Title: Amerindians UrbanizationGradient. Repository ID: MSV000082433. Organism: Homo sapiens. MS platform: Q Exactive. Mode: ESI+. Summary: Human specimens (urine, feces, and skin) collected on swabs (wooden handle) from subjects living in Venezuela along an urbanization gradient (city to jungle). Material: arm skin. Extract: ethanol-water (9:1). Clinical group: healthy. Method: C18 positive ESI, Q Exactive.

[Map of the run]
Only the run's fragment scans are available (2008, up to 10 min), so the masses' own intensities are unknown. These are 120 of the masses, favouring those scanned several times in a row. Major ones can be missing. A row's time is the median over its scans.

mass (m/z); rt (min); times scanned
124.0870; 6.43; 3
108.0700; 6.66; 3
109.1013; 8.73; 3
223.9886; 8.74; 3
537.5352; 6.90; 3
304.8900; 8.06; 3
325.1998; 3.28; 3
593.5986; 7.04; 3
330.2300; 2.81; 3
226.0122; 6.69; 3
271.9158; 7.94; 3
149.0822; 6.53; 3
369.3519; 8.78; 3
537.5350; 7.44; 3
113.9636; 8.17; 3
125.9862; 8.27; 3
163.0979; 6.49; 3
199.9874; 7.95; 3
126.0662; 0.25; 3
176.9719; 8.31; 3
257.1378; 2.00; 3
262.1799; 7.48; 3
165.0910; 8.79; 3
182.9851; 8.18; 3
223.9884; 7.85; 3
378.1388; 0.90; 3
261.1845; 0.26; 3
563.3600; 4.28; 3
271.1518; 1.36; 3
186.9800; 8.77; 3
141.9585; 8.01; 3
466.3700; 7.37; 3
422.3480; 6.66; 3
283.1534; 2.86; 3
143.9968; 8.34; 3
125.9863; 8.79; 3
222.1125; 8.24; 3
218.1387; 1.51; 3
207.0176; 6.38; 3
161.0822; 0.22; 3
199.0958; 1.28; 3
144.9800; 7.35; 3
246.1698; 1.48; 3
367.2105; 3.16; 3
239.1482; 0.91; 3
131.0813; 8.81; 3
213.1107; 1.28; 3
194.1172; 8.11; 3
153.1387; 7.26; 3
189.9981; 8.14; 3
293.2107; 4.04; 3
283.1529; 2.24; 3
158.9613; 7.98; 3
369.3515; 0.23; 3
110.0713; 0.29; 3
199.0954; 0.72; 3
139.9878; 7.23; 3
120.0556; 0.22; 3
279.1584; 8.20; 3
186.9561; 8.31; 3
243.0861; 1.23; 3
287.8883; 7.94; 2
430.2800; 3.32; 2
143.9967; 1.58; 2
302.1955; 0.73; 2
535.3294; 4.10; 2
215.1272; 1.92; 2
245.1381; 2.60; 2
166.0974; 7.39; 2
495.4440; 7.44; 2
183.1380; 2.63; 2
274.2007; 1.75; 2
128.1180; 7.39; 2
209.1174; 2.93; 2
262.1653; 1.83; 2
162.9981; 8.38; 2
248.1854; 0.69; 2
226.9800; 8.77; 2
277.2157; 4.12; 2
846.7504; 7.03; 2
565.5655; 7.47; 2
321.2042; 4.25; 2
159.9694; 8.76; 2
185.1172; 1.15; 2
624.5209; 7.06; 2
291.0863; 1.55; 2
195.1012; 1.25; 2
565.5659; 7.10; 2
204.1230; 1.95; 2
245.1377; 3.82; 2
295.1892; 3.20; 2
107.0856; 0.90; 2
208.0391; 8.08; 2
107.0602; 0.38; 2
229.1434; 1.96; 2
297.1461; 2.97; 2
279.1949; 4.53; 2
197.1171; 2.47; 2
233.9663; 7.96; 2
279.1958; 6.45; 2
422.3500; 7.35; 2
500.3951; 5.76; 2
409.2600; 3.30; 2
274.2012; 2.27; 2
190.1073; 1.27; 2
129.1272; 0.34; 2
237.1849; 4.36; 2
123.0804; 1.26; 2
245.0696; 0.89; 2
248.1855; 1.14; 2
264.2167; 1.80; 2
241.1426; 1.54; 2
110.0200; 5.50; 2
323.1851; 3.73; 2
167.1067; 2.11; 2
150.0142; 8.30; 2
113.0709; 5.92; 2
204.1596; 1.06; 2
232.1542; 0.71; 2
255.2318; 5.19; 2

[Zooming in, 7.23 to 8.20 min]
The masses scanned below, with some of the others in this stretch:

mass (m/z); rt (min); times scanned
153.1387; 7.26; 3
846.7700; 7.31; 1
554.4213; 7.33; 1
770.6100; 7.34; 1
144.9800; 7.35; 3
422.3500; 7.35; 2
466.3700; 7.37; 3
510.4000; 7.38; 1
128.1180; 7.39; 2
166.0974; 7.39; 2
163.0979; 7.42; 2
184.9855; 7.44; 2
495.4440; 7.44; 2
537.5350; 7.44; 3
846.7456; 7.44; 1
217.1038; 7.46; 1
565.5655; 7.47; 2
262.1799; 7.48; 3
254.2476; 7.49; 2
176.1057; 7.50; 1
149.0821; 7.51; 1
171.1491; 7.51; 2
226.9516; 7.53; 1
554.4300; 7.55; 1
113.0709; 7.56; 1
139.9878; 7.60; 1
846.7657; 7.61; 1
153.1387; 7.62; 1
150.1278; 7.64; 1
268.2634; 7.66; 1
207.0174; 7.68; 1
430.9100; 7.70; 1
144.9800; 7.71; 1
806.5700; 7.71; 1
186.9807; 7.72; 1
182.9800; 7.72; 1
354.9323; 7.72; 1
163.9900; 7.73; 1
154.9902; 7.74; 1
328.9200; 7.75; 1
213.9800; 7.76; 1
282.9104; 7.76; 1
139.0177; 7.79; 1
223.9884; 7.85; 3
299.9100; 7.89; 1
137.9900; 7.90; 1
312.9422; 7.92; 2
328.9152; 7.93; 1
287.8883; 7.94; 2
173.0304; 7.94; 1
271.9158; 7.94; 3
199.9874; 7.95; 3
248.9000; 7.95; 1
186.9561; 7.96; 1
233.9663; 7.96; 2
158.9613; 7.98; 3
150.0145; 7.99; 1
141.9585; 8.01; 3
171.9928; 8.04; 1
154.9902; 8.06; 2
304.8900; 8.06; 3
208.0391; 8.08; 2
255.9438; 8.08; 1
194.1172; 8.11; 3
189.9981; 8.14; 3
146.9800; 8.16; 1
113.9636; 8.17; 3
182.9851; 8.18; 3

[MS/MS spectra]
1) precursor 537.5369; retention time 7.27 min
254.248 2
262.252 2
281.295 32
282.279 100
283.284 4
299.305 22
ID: [M+H]+ of C34H68N2O2; a weak lead is N-[2-(hexadecanoylamino)ethyl]hexadecanamide, CCCCCCCCCCCCCCCC(=O)NCCNC(=O)CCCCCCCCCCCCCCC or something close to it. Estimated probability 0.68. Class: Fatty Acyls.
Annotated peaks: 281.295: C18H37N2+; 282.279: C18H36NO+; 299.305: C18H39N2O+

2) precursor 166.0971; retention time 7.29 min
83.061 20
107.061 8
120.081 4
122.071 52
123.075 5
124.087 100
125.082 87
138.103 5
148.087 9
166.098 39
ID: C8H12N3O+; most likely C8H11N3O as [M+H]+. No structure assigned. Estimated probability 0.88.
Possible structures for C8H11N3O [M+H]+ (probability): 5% N-[(2-methylpyrimidin-4-yl)methyl]acetamide, CC(=O)NCc1ccnc(C)n1; 5% CC(=O)Cc1cnc(C)nc1N (in silico); 3% Cc1ncc(CCC=O)c(N)n1 (in silico); 87% not listed
Annotated peaks: 83.061: C4H7N2+ (C4H5NO lost); 107.061: C6H7N2+ (C2H5NO lost); 122.071: C6H8N3+ (C2H4O lost); 124.087: C6H10N3+ (C2H2O lost); 138.103: C7H12N3+ (CO lost); 148.087: C8H10N3+ (H2O lost); 166.098: C8H12N3O+ precursor

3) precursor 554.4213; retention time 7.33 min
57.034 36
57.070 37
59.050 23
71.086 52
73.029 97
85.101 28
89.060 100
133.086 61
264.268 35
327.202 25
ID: Fragments with one fitting formula: 89.060 C4H9O2+, 85.101 C6H13+, 73.029 C3H5O2+, 71.086 C5H11+, 59.050 C3H7O+, 57.070 C4H9+, 57.034 C3H5O+. Possible markers: 89.060 (polyethylene glycol unit).

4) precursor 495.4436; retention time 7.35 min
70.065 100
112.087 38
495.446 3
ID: Fragments with one fitting formula: 112.087 C5H10N3+, 70.065 C4H8N+. Possible markers: 70.065 (proline immonium).

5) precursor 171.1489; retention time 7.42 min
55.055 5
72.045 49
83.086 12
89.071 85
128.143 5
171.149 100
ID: C9H19N2O+; most likely C9H18N2O as [M+H]+. No structure assigned. Estimated probability 0.90.
Possible structures for C9H18N2O [M+H]+ (probability): 28% 3-Cyclohexyl-1,1-dimethylurea, CN(C)C(=O)NC1CCCCC1; 72% not listed
Annotated peaks: 55.055: C4H7+; 72.045: C3H6NO+ (C6H13N lost); 83.086: C6H11+ (C3H8N2O lost); 89.071: C3H9N2O+ (C6H10 lost); 128.143: C8H18N+ (HNCO lost); 171.149: C9H19N2O+ precursor

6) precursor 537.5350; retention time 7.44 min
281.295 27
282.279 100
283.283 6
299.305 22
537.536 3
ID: [M+H]+ of C34H68N2O2; a weak lead is N-[2-(hexadecanoylamino)ethyl]hexadecanamide, CCCCCCCCCCCCCCCC(=O)NCCNC(=O)CCCCCCCCCCCCCCC or something close to it. Estimated probability 0.68. Class: Fatty Acyls.
Annotated peaks: 281.295: C18H37N2+; 282.279: C18H36NO+; 299.305: C18H39N2O+; 537.536: C34H69N2O2+ precursor

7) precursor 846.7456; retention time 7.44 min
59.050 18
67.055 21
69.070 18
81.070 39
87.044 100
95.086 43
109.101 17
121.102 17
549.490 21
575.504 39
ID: Fragments with one fitting formula: 109.101 C8H13+, 95.086 C7H11+, 87.044 C4H7O2+, 81.070 C6H9+, 69.070 C5H9+, 67.055 C5H7+, 59.050 C3H7O+.

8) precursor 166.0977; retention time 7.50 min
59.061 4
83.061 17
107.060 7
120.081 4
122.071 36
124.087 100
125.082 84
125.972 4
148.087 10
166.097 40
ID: C8H12N3O+; most likely C8H11N3O as [M+H]+. No structure assigned. Estimated probability 0.87.
Possible structures for C8H11N3O [M+H]+ (probability): 5% N-[(2-methylpyrimidin-4-yl)methyl]acetamide, CC(=O)NCc1ccnc(C)n1; 5% CC(=O)Cc1cnc(C)nc1N (in silico); 3% Cc1ncc(CCC=O)c(N)n1 (in silico); 87% not listed
Annotated peaks: 59.061: C2H7N2+; 83.061: C4H7N2+ (C4H5NO lost); 107.060: C6H7N2+ (C2H5NO lost); 122.071: C6H8N3+ (C2H4O lost); 124.087: C6H10N3+ (C2H2O lost); 148.087: C8H10N3+ (H2O lost); 166.097: C8H12N3O+ precursor

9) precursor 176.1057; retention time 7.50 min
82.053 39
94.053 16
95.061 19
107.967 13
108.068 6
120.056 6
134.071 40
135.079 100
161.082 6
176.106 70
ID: Fragments with one fitting formula: 161.082 C8H9N4+, 134.071 C7H8N3+, 120.056 C6H6N3+.

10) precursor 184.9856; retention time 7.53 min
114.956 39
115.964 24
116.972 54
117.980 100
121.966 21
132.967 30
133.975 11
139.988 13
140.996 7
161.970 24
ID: Likely inorganic or metal-containing ion. Estimated probability 0.80.

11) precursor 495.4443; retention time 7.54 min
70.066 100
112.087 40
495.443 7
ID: Fragments with one fitting formula: 112.087 C5H10N3+, 70.066 C4H8N+. Possible markers: 70.066 (proline immonium).

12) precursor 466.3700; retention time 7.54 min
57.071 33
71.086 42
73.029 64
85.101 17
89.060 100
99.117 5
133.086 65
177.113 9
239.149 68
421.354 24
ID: Fragments with one fitting formula: 99.117 C7H15+, 89.060 C4H9O2+, 85.101 C6H13+, 73.029 C3H5O2+, 71.086 C5H11+, 57.071 C4H9+. Possible markers: 89.060 (polyethylene glycol unit).

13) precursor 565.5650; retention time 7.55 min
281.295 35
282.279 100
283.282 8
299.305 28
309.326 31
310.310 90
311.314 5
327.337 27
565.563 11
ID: Likely N-[2-(hexadecanoylamino)ethyl]octadecanamide, CCCCCCCCCCCCCCCCCC(=O)NCCNC(=O)CCCCCCCCCCCCCCC or a close isomer (C36H72N2O2, [M+H]+). Estimated probability 0.73. Class: Fatty Acyls.
Annotated peaks: 281.295: C18H37N2+; 282.279: C18H36NO+; 299.305: C18H39N2O+; 309.326: C20H41N2+; 310.310: C20H40NO+; 327.337: C20H43N2O+; 565.563: C36H73N2O2+ precursor

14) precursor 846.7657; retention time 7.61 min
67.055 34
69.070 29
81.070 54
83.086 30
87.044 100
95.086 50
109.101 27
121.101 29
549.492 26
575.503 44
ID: Fragments with one fitting formula: 109.101 C8H13+, 95.086 C7H11+, 87.044 C4H7O2+, 83.086 C6H11+, 81.070 C6H9+, 69.070 C5H9+, 67.055 C5H7+.

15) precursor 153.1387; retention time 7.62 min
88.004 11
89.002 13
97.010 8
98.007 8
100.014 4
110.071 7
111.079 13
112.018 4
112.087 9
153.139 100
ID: Ion formula C9H17N2+; adduct and structure open. A better scan would help confirm this.

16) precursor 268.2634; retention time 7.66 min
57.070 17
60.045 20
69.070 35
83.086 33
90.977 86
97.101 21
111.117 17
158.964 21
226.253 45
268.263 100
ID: Ion formula probably C17H34NO+. Estimated probability 0.80.
Possible structures for C17H33NO [M+H]+ (probability): 37% N-[(E)-pentadec-2-enyl]acetamide, CCCCCCCCCCCCC=CCNC(C)=O; 63% not listed
Annotated peaks: 57.070: C4H9+; 60.045: C2H6NO+; 69.070: C5H9+; 83.086: C6H11+; 97.101: C7H13+; 111.117: C8H15+; 226.253: C15H32N+ (C2H2O lost); 268.263: C17H34NO+ precursor

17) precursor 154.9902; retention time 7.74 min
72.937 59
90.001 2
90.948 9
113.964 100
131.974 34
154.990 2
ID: Likely inorganic or metal-containing ion. Estimated probability 0.80.

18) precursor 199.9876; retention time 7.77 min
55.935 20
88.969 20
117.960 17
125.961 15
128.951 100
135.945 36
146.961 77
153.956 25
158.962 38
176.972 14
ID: Likely inorganic or metal-containing ion. Estimated probability 0.80.

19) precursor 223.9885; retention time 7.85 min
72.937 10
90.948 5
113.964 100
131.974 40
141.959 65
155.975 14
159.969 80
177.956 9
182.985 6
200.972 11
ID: Likely inorganic or metal-containing ion. Estimated probability 0.80.

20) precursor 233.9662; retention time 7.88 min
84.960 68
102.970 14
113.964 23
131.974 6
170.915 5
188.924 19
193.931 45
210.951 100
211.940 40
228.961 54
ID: Likely inorganic or metal-containing ion. Estimated probability 0.80.

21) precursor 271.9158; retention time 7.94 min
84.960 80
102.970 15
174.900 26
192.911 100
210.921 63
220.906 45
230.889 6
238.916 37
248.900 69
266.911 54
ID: Likely inorganic or metal-containing ion. Estimated probability 0.80.

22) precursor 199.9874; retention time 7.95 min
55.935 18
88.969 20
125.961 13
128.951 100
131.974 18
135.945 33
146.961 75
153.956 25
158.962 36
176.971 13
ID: Likely inorganic or metal-containing ion. Estimated probability 0.80.

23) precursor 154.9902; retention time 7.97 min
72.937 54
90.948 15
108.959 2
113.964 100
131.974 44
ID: Likely inorganic or metal-containing ion. Estimated probability 0.80.

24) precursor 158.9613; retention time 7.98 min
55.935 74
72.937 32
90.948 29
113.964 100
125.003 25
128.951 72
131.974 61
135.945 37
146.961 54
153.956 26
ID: Likely salt cluster ion. Estimated probability 0.80.

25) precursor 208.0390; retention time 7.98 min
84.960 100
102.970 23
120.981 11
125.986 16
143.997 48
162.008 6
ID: Probably not a sample metabolite as such: calcium adduct ion, CaC7H10N3O2+. Estimated probability 0.80.

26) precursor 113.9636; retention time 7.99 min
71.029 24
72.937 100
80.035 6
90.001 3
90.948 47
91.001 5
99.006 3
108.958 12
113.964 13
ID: Probably not a sample metabolite as such: iron adduct ion, FeC2H4NO+. Estimated probability 0.97.

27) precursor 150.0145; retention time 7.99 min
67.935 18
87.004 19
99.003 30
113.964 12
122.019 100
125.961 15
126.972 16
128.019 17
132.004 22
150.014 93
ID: Probably not a sample metabolite as such: magnesium adduct ion, MgC4H7O3Na+. Estimated probability 0.51.

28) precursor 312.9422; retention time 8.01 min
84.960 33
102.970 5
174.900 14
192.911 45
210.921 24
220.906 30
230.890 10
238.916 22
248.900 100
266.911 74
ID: Likely inorganic or metal-containing ion. Estimated probability 0.80.

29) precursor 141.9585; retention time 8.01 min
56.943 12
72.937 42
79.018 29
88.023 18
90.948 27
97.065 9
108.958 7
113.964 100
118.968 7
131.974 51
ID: Likely inorganic or metal-containing ion. Estimated probability 0.80.

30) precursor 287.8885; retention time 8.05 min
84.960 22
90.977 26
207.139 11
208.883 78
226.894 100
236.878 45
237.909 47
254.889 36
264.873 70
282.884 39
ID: Likely inorganic or metal-containing ion. Estimated probability 0.80.

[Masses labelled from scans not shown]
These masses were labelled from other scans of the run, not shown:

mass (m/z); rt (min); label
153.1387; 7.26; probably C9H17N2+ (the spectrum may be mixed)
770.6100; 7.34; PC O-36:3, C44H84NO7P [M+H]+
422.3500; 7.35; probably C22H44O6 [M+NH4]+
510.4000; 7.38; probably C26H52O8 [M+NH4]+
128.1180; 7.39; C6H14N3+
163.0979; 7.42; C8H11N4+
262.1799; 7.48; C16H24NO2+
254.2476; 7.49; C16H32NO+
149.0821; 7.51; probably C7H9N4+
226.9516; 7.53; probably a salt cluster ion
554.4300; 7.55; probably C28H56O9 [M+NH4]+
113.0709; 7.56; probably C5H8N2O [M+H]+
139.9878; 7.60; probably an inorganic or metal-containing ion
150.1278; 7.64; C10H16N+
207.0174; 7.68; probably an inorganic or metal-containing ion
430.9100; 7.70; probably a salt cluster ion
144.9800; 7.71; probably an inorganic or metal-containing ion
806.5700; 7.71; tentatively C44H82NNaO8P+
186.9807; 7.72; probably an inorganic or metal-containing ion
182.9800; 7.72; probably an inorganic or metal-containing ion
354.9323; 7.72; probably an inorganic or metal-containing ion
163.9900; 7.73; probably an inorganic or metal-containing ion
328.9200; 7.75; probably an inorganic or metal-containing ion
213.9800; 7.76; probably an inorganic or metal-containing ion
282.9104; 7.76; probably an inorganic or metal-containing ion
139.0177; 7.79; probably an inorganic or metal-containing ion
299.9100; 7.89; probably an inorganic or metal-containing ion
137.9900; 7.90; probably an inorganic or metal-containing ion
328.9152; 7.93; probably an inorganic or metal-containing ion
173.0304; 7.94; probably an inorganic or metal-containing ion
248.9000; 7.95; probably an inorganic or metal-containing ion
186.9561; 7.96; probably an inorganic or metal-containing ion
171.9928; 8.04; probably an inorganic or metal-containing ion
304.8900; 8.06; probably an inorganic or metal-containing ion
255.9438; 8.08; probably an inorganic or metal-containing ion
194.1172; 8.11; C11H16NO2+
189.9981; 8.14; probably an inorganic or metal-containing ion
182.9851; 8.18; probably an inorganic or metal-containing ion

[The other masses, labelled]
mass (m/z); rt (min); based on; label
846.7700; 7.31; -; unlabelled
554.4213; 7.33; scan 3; unlabelled
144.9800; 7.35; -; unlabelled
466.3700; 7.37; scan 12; unlabelled
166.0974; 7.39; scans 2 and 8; probably C8H11N3O [M+H]+
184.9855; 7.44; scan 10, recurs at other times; probably an inorganic or metal-containing ion (perhaps background, or a peak's tail)
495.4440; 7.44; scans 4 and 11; unlabelled
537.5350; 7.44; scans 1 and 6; tentatively N-[2-(hexadecanoylamino)ethyl]hexadecanamide or an isomer, C34H68N2O2 [M+H]+, usually a lab contaminant
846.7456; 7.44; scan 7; unlabelled
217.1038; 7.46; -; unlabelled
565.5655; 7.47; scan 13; likely N-[2-(hexadecanoylamino)ethyl]octadecanamide or an isomer, C36H72N2O2 [M+H]+, usually a lab contaminant
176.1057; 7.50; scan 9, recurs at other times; unlabelled (perhaps background, or a peak's tail)
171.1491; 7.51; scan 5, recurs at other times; probably C9H18N2O [M+H]+ (perhaps background, or a peak's tail)
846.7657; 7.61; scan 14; unlabelled
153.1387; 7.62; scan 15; probably C9H17N2+
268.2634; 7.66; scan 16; tentatively C17H34NO+
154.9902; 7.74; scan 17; probably an inorganic or metal-containing ion
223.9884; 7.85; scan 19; probably an inorganic or metal-containing ion
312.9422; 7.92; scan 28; probably an inorganic or metal-containing ion
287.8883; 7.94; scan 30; probably an inorganic or metal-containing ion
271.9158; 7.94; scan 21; probably an inorganic or metal-containing ion
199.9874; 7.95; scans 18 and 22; probably an inorganic or metal-containing ion
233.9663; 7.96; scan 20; probably an inorganic or metal-containing ion
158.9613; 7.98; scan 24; probably a salt cluster ion
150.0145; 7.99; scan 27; probably a magnesium adduct ion
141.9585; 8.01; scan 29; probably an inorganic or metal-containing ion
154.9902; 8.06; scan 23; probably an inorganic or metal-containing ion
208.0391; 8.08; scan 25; probably a calcium adduct ion
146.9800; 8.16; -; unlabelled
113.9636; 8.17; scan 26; probably an iron adduct ion